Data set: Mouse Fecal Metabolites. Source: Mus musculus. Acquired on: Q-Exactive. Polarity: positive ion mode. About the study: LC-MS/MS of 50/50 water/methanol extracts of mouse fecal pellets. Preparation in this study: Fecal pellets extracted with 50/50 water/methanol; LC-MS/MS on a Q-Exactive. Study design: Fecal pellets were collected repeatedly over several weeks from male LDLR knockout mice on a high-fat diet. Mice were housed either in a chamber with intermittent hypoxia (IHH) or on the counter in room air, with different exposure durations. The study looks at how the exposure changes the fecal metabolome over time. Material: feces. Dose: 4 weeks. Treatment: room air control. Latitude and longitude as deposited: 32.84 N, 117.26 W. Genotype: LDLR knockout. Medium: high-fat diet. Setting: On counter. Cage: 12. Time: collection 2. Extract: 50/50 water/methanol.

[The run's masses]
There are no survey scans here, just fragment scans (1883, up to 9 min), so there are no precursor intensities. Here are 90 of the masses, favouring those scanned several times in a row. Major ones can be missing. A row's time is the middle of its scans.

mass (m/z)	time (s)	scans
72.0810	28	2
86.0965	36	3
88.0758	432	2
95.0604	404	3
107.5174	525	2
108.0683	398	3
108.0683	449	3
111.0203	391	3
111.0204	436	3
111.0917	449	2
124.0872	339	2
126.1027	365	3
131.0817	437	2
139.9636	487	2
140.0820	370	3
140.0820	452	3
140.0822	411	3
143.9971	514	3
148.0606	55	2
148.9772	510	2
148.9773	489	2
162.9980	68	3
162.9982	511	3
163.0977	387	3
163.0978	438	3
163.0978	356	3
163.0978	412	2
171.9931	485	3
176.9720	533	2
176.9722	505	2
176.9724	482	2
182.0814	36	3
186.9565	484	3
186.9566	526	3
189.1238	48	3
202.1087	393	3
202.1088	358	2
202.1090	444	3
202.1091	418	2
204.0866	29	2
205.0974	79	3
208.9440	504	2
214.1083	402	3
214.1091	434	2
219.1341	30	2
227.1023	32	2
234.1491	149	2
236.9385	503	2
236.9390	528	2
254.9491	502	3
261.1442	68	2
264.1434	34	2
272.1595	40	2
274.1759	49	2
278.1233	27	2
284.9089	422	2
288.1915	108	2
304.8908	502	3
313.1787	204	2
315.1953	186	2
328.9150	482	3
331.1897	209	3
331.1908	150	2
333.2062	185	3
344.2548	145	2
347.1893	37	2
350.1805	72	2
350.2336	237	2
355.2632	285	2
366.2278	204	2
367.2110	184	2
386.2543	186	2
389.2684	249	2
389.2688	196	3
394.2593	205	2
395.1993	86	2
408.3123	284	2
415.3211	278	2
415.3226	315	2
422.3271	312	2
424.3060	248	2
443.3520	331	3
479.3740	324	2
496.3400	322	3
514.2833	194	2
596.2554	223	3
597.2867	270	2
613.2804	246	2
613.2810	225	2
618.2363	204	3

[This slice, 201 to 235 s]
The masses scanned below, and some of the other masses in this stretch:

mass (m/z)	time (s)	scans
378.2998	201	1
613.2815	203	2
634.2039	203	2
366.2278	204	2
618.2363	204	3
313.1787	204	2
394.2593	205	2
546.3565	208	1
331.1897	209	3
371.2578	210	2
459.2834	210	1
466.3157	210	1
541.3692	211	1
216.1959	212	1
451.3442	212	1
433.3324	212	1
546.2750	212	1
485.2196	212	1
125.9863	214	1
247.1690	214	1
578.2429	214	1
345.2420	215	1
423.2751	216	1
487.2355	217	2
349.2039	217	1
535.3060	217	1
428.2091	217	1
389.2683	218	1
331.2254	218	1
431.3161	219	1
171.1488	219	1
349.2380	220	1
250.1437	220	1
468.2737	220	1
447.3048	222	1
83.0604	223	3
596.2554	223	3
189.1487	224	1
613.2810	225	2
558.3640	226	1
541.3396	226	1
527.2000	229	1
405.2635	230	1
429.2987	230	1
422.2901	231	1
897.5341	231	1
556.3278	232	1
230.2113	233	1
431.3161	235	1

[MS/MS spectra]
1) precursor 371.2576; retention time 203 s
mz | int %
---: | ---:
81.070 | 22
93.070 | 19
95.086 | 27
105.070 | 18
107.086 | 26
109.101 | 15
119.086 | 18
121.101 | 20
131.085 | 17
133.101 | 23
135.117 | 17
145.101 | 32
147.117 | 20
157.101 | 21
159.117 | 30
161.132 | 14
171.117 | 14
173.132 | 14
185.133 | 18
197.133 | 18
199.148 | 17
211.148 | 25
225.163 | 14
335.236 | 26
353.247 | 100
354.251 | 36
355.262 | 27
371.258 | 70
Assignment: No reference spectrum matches. No confident formula. Precursor loses H2O to 353.247, 2 H2O to 335.236. Fragments with one fitting formula: 173.132 C13H17+, 171.117 C13H15+, 161.132 C12H17+, 159.117 C12H15+, 157.101 C12H13+, 147.117 C11H15+, 145.101 C11H13+, 135.117 C10H15+, 133.101 C10H13+, 131.085 C10H11+, 121.101 C9H13+, 119.086 C9H11+, 109.101 C8H13+, 107.086 C8H11+, 105.070 C8H9+, 95.086 C7H11+, 93.070 C7H9+, 81.070 C6H9+.

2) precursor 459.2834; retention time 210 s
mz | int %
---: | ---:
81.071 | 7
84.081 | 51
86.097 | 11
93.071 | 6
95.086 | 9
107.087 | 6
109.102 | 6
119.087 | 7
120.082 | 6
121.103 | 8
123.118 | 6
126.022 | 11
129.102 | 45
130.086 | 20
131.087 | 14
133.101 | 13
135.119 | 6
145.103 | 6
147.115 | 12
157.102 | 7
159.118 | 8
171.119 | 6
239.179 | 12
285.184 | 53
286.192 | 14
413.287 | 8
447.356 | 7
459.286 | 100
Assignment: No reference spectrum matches. No confident formula. Fragments with one fitting formula: 133.101 C10H13+, 95.086 C7H11+, 93.071 C7H9+, 86.097 C5H12N+, 84.081 C5H10N+, 81.071 C6H9+.

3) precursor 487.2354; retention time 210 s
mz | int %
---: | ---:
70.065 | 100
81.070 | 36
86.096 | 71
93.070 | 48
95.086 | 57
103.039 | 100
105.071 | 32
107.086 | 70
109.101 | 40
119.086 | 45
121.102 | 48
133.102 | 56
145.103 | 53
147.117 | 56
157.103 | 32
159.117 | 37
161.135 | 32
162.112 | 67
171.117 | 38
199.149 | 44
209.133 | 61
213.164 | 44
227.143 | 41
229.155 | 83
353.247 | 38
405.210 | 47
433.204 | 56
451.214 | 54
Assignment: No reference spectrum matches. No confident formula. Precursor loses 2 H2O to 451.214, 3 H2O to 433.204. Fragments with one fitting formula: 171.117 C13H15+, 159.117 C12H15+, 147.117 C11H15+, 133.102 C10H13+, 121.102 C9H13+, 119.086 C9H11+, 109.101 C8H13+, 107.086 C8H11+, 103.039 C4H7O3+, 95.086 C7H11+, 93.070 C7H9+, 86.096 C5H12N+, 81.070 C6H9+, 70.065 C4H8N+.

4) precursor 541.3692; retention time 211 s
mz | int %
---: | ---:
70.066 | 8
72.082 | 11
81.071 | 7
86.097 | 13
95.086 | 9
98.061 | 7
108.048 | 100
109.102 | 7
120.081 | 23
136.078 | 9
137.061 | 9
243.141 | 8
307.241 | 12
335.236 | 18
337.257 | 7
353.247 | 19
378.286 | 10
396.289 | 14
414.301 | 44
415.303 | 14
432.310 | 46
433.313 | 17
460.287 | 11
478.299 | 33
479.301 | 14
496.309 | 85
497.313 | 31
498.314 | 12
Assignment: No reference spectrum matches. No confident formula. Precursor loses C2H7N to 496.309. Fragments with one fitting formula: 120.081 C8H10N+, 98.061 C5H8NO+, 95.086 C7H11+, 86.097 C5H12N+, 81.071 C6H9+, 72.082 C4H10N+, 70.066 C4H8N+.

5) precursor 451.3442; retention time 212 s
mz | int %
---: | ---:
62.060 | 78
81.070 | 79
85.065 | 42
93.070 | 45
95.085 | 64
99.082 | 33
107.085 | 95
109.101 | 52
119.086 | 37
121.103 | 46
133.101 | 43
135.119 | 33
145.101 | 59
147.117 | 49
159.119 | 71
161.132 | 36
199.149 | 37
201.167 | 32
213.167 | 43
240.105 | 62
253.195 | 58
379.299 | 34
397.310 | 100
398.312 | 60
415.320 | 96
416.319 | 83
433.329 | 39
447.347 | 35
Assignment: The ion is C27H47O5+.

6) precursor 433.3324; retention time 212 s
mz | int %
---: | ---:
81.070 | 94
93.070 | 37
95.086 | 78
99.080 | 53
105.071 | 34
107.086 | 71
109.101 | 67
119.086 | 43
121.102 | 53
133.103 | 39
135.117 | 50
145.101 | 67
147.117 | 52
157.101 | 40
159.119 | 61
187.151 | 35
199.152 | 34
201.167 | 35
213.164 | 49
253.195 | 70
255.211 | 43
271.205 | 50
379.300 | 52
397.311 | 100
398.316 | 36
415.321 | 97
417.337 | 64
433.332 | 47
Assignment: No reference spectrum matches. No confident formula. Precursor loses H2O to 415.321, 2 H2O to 397.311, 3 H2O to 379.300. Fragments with one fitting formula: 157.101 C12H13+, 147.117 C11H15+, 145.101 C11H13+, 135.117 C10H15+, 121.102 C9H13+, 119.086 C9H11+, 109.101 C8H13+, 107.086 C8H11+, 95.086 C7H11+, 93.070 C7H9+, 81.070 C6H9+.

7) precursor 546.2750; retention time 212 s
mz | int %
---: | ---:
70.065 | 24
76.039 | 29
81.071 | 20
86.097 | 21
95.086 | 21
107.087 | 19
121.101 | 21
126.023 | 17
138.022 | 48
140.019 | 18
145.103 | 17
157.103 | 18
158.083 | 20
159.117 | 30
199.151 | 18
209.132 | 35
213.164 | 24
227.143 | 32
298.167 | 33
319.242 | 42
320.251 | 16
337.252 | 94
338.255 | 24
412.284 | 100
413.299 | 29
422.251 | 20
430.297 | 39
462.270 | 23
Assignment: [M+H]+ of C26H43NO9S; a weak lead is CC(CCC(=O)NCC(=O)O)C1CCC2C3C(O)CC4CC(OS(=O)(=O)O)CCC4(C)C3CC(O)C12C or something close to it. Estimated probability 0.52.
Candidates for C26H43NO9S [M+H]+, with the chance of each: CC(CCC(=O)NCC(=O)O)C1CCC2C3C(O)CC4CC(OS(=O)(=O)O)CCC4(C)C3CC(O)C12C 19%; CC(CCC(=O)NCC(=O)O)C1CCC2C3C(OS(=O)(=O)O)CC4CC(O)CCC4(C)C3CC(O)C12C 6%; not listed 75%
Peaks: 70.065: C4H8N+; 76.039: C2H6NO2+; 81.071: C6H9+; 86.097: C5H12N+; 95.086: C7H11+; 107.087: C8H11+; 121.101: C9H13+; 138.022: C3H8NO3S+; 140.019: C2H6NO6+; 159.117: C12H15+; 199.151: C12H23S+; 209.132: C16H17+; 213.164: C16H21+; 227.143: C16H19O+; 319.242: C24H31+; 320.251: C24H32+•; 337.252: C24H33O+; 412.284: C23H40O6+•; 430.297: C23H44NO4S+ loss of C3O5

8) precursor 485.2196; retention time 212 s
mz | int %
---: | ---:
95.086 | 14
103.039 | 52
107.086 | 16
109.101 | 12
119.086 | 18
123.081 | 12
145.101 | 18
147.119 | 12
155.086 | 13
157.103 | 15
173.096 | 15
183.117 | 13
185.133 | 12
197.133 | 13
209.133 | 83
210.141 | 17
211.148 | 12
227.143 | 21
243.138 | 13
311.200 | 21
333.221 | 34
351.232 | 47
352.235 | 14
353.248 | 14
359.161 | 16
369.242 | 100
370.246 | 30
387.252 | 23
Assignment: Ion C24H37O8S+, likely [M+H]+ of C24H36O8S; structure open. Estimated probability 0.87. Likely class: Steroids and steroid derivatives.
Peaks: 95.086: C7H11+; 103.039: C4H7O3+; 107.086: C8H11+; 109.101: C8H13+; 119.086: C9H11+; 123.081: C8H11O+; 145.101: C11H13+; 155.086: C12H11+; 173.096: C12H13O+; 183.117: C14H15+; 185.133: C14H17+; 197.133: C15H17+; 209.133: C16H17+; 210.141: C16H18+•; 211.148: C16H19+; 227.143: C16H19O+; 243.138: C16H19O2+; 311.200: C21H27O2+; 387.252: C24H35O4+ loss of H2O4S

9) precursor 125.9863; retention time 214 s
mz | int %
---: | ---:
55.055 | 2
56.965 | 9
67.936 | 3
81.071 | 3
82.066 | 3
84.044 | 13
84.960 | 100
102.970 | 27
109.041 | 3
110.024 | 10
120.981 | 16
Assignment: Probably not a sample metabolite as such: calcium adduct ion, CaC3H4NO2+. Estimated probability 0.65.

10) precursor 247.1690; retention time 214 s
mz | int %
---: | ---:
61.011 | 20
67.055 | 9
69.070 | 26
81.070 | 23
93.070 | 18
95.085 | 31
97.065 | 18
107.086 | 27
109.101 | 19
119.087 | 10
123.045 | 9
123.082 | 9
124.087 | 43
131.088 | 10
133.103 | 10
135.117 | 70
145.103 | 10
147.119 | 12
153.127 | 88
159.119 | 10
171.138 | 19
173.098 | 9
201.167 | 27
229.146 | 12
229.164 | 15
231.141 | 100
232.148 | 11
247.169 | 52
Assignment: The ion is C16H23O2+. Estimated probability 0.98.
Candidates, with the chance of each: 10-phenoxydecanoic acid, O=C(O)CCCCCCCCCOc1ccccc1 as [M+H-H2O]+ 6%; C=CCCCCCCCC(=O)Oc1ccccc1 as [M+H]+ (in silico) 5%; not listed 89%
Peaks: 67.055: C5H7+ loss of C11H16O2; 69.070: C5H9+ loss of C11H14O2; 81.070: C6H9+ loss of C10H14O2; 93.070: C7H9+ loss of C9H14O2; 95.085: C7H11+ loss of C9H12O2; 97.065: C6H9O+ loss of C10H14O; 107.086: C8H11+ loss of C8H12O2; 109.101: C8H13+ loss of C8H10O2; 135.117: C10H15+ loss of C6H8O2; 153.127: C10H17O+ loss of C6H6O; 171.138: C10H19O2+ loss of C6H4; 247.169: C16H23O2+ (precursor)

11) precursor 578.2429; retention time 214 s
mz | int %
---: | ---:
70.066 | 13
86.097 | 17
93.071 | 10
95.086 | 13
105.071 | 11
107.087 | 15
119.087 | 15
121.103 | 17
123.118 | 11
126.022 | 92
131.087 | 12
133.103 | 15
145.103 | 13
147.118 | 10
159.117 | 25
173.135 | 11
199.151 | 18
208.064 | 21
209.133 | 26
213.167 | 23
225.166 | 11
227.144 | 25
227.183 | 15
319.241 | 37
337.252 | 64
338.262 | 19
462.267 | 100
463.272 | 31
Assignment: [M+H-H2O]+ of C26H45NO10S2; a weak lead is 3-Sulfocholyltaurine, CC(CCC(=O)NCCS(=O)(=O)O)C1CCC2C3C(O)CC4CC(OS(=O)(=O)O)CCC4(C)C3CC(O)C12C or something close to it. Estimated probability 0.52. Likely class: Steroids and steroid derivatives.
Candidates, with the chance of each: 3-Sulfocholyltaurine, CC(CCC(=O)NCCS(=O)(=O)O)C1CCC2C3C(O)CC4CC(OS(=O)(=O)O)CCC4(C)C3CC(O)C12C as [M+H-H2O]+ 20%; CC(CCC(=O)NCCS(=O)(=O)O)C1CCC2C3C(OS(=O)(=O)O)CC4CC(O)CCC4(C)C3CC(O)C12C as [M+H-H2O]+ 7%; CC(CCC(=O)NCCS(=O)(=O)O)C1CCC2C3C(O)C=C4CC(OS(=O)(=O)O)CCC4(C)C3CCC12C as [M+H]+ 6%; not listed 67%
Peaks: 70.066: C4H8N+; 86.097: C5H12N+; 93.071: C7H9+; 95.086: C7H11+; 105.071: C8H9+; 107.087: C8H11+; 126.022: C2H8NO3S+; 159.117: C12H15+; 173.135: C10H21S+; 199.151: C12H23S+; 208.064: C7H14NO4S+; 209.133: C16H17+; 213.167: C13H25S+; 225.166: C14H25S+; 227.144: C16H19O+; 227.183: C14H27S+; 319.241: C24H31+; 337.252: C24H33O+; 338.262: C24H34O+•; 462.267: C22H40NO9+ loss of C4H4S2

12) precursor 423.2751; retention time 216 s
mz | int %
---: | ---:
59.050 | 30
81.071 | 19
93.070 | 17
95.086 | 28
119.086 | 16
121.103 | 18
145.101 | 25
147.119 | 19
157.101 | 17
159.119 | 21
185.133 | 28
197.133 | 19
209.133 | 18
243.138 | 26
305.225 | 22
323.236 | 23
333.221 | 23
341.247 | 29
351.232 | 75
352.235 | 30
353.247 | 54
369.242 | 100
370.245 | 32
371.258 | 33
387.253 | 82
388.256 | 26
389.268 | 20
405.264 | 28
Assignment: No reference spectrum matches. Tentative formulas, best first: C25H35N4O2+, score 0.28. Precursor loses H2O to 405.264, 2 H2O to 387.253, 3 H2O to 369.242. Fragments with one fitting formula: 157.101 C12H13+, 145.101 C11H13+, 119.086 C9H11+, 95.086 C7H11+, 93.070 C7H9+, 81.071 C6H9+, 59.050 C3H7O+.

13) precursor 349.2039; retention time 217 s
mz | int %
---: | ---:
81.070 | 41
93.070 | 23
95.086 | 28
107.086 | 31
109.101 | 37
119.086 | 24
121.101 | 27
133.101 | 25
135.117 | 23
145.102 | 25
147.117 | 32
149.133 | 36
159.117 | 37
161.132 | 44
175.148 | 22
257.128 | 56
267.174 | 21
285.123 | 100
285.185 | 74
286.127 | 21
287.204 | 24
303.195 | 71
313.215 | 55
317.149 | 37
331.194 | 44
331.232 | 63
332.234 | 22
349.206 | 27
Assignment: Ion formula probably C20H29O5+. Estimated probability 0.79.
Peaks: 81.070: C6H9+; 93.070: C7H9+; 95.086: C7H11+; 107.086: C8H11+; 109.101: C8H13+; 119.086: C9H11+; 121.101: C9H13+; 133.101: C10H13+; 135.117: C10H15+; 145.102: C11H13+; 147.117: C11H15+; 149.133: C11H17+; 159.117: C12H15+ loss of C8H14O5; 161.132: C12H17+ loss of C8H12O5; 175.148: C13H19+ loss of C7H10O5; 267.174: C19H23O+; 285.185: C19H25O2+ loss of CH2O2 + H2O; 303.195: C19H27O3+ loss of CH2O2

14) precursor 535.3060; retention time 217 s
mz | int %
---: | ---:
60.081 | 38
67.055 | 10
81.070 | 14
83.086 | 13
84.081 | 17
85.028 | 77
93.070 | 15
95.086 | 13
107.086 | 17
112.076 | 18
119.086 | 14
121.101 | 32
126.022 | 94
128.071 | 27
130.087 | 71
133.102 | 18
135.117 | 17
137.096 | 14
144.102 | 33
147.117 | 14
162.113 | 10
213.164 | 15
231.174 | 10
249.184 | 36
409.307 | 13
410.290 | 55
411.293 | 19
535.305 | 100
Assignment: Ion C25H47N2O8S+, likely [M+H]+ of C25H46N2O8S; structure open. Estimated probability 0.81.
Candidates for C25H46N2O8S [M+H]+, with the chance of each: C[N+](C)(C)CC(CC(=O)[O-])OC(=O)CCCCCCCC=CCCCCCC(=O)NCCS(=O)(=O)O (in silico) 18%; not listed 82%
Peaks: 60.081: C3H10N+; 67.055: C5H7+; 81.070: C6H9+; 83.086: C6H11+; 84.081: C5H10N+; 85.028: C4H5O2+; 93.070: C7H9+; 95.086: C7H11+; 107.086: C8H11+; 112.076: C6H10NO+; 119.086: C9H11+; 121.101: C9H13+; 126.022: C2H8NO3S+; 128.071: C6H10NO2+; 130.087: C6H12NO2+; 133.102: C10H13+; 135.117: C10H15+; 137.096: C9H13O+; 144.102: C7H14NO2+; 147.117: C11H15+; 162.113: C7H16NO3+; 213.164: C16H21+; 231.174: C16H23O+; 249.184: C16H25O2+; 409.307: C23H41N2O4+ loss of C2H6O4S; 410.290: C23H40NO5+ loss of C2H7NO3S; 535.305: C25H47N2O8S+ (precursor)

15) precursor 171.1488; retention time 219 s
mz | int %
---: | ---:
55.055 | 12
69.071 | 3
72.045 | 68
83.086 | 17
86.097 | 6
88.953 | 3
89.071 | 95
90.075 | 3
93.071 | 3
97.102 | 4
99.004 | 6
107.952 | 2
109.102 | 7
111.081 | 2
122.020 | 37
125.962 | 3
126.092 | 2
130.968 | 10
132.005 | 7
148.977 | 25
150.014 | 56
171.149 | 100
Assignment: [M+H]+ of C9H18N2O; best candidate, uncertain: 3-Cyclohexyl-1,1-dimethylurea, CN(C)C(=O)NC1CCCCC1. Estimated probability 0.63. Likely class: Organic carbonic acids and derivatives.
Candidates for C9H18N2O [M+H]+, with the chance of each: 3-Cyclohexyl-1,1-dimethylurea, CN(C)C(=O)NC1CCCCC1 63%; not listed 37%
Peaks: 55.055: C4H7+ loss of C5H12N2O; 72.045: C3H6NO+ loss of C6H13N; 83.086: C6H11+ loss of C3H8N2O; 86.097: C5H12N+ loss of C4H7NO; 89.071: C3H9N2O+ loss of C6H10; 109.102: C8H13+ loss of CH6N2O

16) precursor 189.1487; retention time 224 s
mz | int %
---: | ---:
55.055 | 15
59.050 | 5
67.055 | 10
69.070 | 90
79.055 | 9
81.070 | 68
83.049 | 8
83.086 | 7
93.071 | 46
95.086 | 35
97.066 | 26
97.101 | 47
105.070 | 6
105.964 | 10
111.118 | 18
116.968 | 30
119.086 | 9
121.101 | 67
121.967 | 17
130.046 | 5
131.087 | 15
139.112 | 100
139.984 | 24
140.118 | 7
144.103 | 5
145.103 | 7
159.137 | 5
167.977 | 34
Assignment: Ion C10H21O3+, likely [M+H]+ of C10H20O3; structure open. Estimated probability 0.95. Likely class: Fatty Acyls.
Candidates for C10H20O3 [M+H]+, with the chance of each: Methyl 9-hydroxynonanoate, COC(=O)CCCCCCCCO 29%; not listed 71%
Peaks: 55.055: C4H7+ loss of C6H14O3; 59.050: C3H7O+ loss of C7H14O2; 67.055: C5H7+; 69.070: C5H9+ loss of C5H12O3; 79.055: C6H7+; 81.070: C6H9+; 83.049: C5H7O+; 83.086: C6H11+ loss of C4H10O3; 93.071: C7H9+; 95.086: C7H11+; 97.066: C6H9O+; 97.101: C7H13+ loss of C3H8O3; 105.070: C8H9+; 111.118: C8H15+ loss of C2H6O3; 119.086: C9H11+; 121.101: C9H13+; 139.112: C9H15O+

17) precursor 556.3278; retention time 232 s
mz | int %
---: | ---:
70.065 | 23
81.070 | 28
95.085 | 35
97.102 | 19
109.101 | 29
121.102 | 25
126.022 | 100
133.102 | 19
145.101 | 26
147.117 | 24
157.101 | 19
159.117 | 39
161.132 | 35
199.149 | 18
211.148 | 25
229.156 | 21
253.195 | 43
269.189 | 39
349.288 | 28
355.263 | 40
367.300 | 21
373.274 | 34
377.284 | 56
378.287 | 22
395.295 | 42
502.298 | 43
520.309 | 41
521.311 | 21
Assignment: Ion C29H50NO7S+, likely [M+H]+ of C29H49NO7S; structure open. Estimated probability 0.84. Likely class: Steroids and steroid derivatives.
Peaks: 70.065: C4H8N+; 81.070: C6H9+; 95.085: C7H11+; 97.102: C7H13+; 109.101: C8H13+; 121.102: C9H13+; 126.022: C2H8NO3S+; 133.102: C10H13+; 145.101: C11H13+; 147.117: C11H15+; 157.101: C12H13+; 159.117: C12H15+; 161.132: C12H17+; 199.149: C15H19+; 211.148: C16H19+; 253.195: C19H25+; 269.189: C19H25O+; 349.288: C26H37+; 355.263: C24H35O2+; 367.300: C26H39O+; 373.274: C24H37O3+ loss of C5H13NO4S; 377.284: C27H37O+; 395.295: C27H39O2+; 502.298: C29H44NO4S+ loss of 3 H2O; 520.309: C29H46NO5S+ loss of 2 H2O

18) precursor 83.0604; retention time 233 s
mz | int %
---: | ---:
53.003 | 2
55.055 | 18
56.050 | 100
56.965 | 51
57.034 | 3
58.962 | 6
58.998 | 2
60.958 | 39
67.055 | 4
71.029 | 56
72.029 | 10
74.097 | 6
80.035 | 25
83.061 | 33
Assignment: The ion is C4H7N2+. This scan alone may not settle the call. Some main peaks are unassigned, so the spectrum may be mixed.

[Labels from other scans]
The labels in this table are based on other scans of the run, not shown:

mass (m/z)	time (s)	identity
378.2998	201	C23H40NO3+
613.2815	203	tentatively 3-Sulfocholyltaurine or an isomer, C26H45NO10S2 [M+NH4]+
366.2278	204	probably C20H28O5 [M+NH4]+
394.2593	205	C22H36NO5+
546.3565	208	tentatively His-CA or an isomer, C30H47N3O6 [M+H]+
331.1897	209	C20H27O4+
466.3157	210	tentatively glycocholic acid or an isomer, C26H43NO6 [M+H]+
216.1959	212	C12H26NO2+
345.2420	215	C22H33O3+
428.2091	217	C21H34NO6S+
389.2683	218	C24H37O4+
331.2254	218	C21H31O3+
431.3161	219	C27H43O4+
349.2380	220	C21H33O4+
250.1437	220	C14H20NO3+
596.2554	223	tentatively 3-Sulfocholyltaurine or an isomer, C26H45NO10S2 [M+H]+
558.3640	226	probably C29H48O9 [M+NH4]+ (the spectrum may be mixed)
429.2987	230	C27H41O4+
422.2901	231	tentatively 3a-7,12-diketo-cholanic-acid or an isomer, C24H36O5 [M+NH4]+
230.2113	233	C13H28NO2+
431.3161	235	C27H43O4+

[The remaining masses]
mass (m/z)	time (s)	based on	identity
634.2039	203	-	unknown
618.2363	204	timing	probably [M+Na]+ of the molecule that gives 613.2815 (tentatively 3-Sulfocholyltaurine or an isomer)
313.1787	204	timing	probably [M+H-2H2O]+ of the molecule that gives 366.2278 (C20H28O5)
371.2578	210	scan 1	unknown
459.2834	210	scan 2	unknown
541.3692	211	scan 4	unknown
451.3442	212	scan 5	probably C27H47O5+
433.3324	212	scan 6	unknown
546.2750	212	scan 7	tentatively CC(CCC(=O)NCC(=O)O)C1CCC2C3C(O)CC4CC(OS(=O)(=O)O)CCC4(C)C3CC(O)C12C or an isomer, C26H43NO9S [M+H]+
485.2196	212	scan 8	probably C24H36O8S [M+H]+
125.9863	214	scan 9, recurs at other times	probably a calcium adduct ion (perhaps background, or a peak's tail)
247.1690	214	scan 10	C16H23O2+
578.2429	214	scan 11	tentatively 3-Sulfocholyltaurine or an isomer, C26H45NO10S2 [M+H-H2O]+
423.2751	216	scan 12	unknown
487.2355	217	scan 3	unknown
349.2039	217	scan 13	tentatively C20H29O5+
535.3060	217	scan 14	probably C25H46N2O8S [M+H]+
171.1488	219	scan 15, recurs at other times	tentatively 3-Cyclohexyl-1,1-dimethylurea, C9H18N2O [M+H]+ (perhaps background, or a peak's tail)
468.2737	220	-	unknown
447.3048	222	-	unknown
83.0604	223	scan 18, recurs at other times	probably C4H7N2+ (the spectrum may be mixed) (perhaps background, or a peak's tail)
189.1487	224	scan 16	probably C10H20O3 [M+H]+
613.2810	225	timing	probably [M+NH4]+ of the molecule that gives 596.2554 (tentatively 3-Sulfocholyltaurine or an isomer)
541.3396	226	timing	probably [M+H]+ of the molecule that gives 558.3640 (C29H48O9)
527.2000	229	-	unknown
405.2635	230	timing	probably [M+H]+ of the molecule that gives 422.2901 (tentatively 3a-7,12-diketo-cholanic-acid or an isomer)
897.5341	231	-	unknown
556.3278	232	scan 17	probably C29H49NO7S [M+H]+

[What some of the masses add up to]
- At 203 s, 2 masses probably come from one molecule, tentatively 3-Sulfocholyltaurine or an isomer (C26H45NO10S2): 613.2815 [M+NH4]+ and 618.2363 [M+Na]+.
- At 204 s, 2 masses probably come from one molecule, C20H28O5: 366.2278 [M+NH4]+ and 313.1787 [M+H-2H2O]+.
- At 223 s, 2 masses probably come from one molecule, tentatively 3-Sulfocholyltaurine or an isomer (C26H45NO10S2): 596.2554 [M+H]+ and 613.2810 [M+NH4]+.
- At 226 s, 2 masses probably come from one molecule, C29H48O9: 558.3640 [M+NH4]+ and 541.3396 [M+H]+.
- At 231 s, 2 masses probably come from one molecule, tentatively 3a-7,12-diketo-cholanic-acid or an isomer (C24H36O5): 422.2901 [M+NH4]+ and 405.2635 [M+H]+.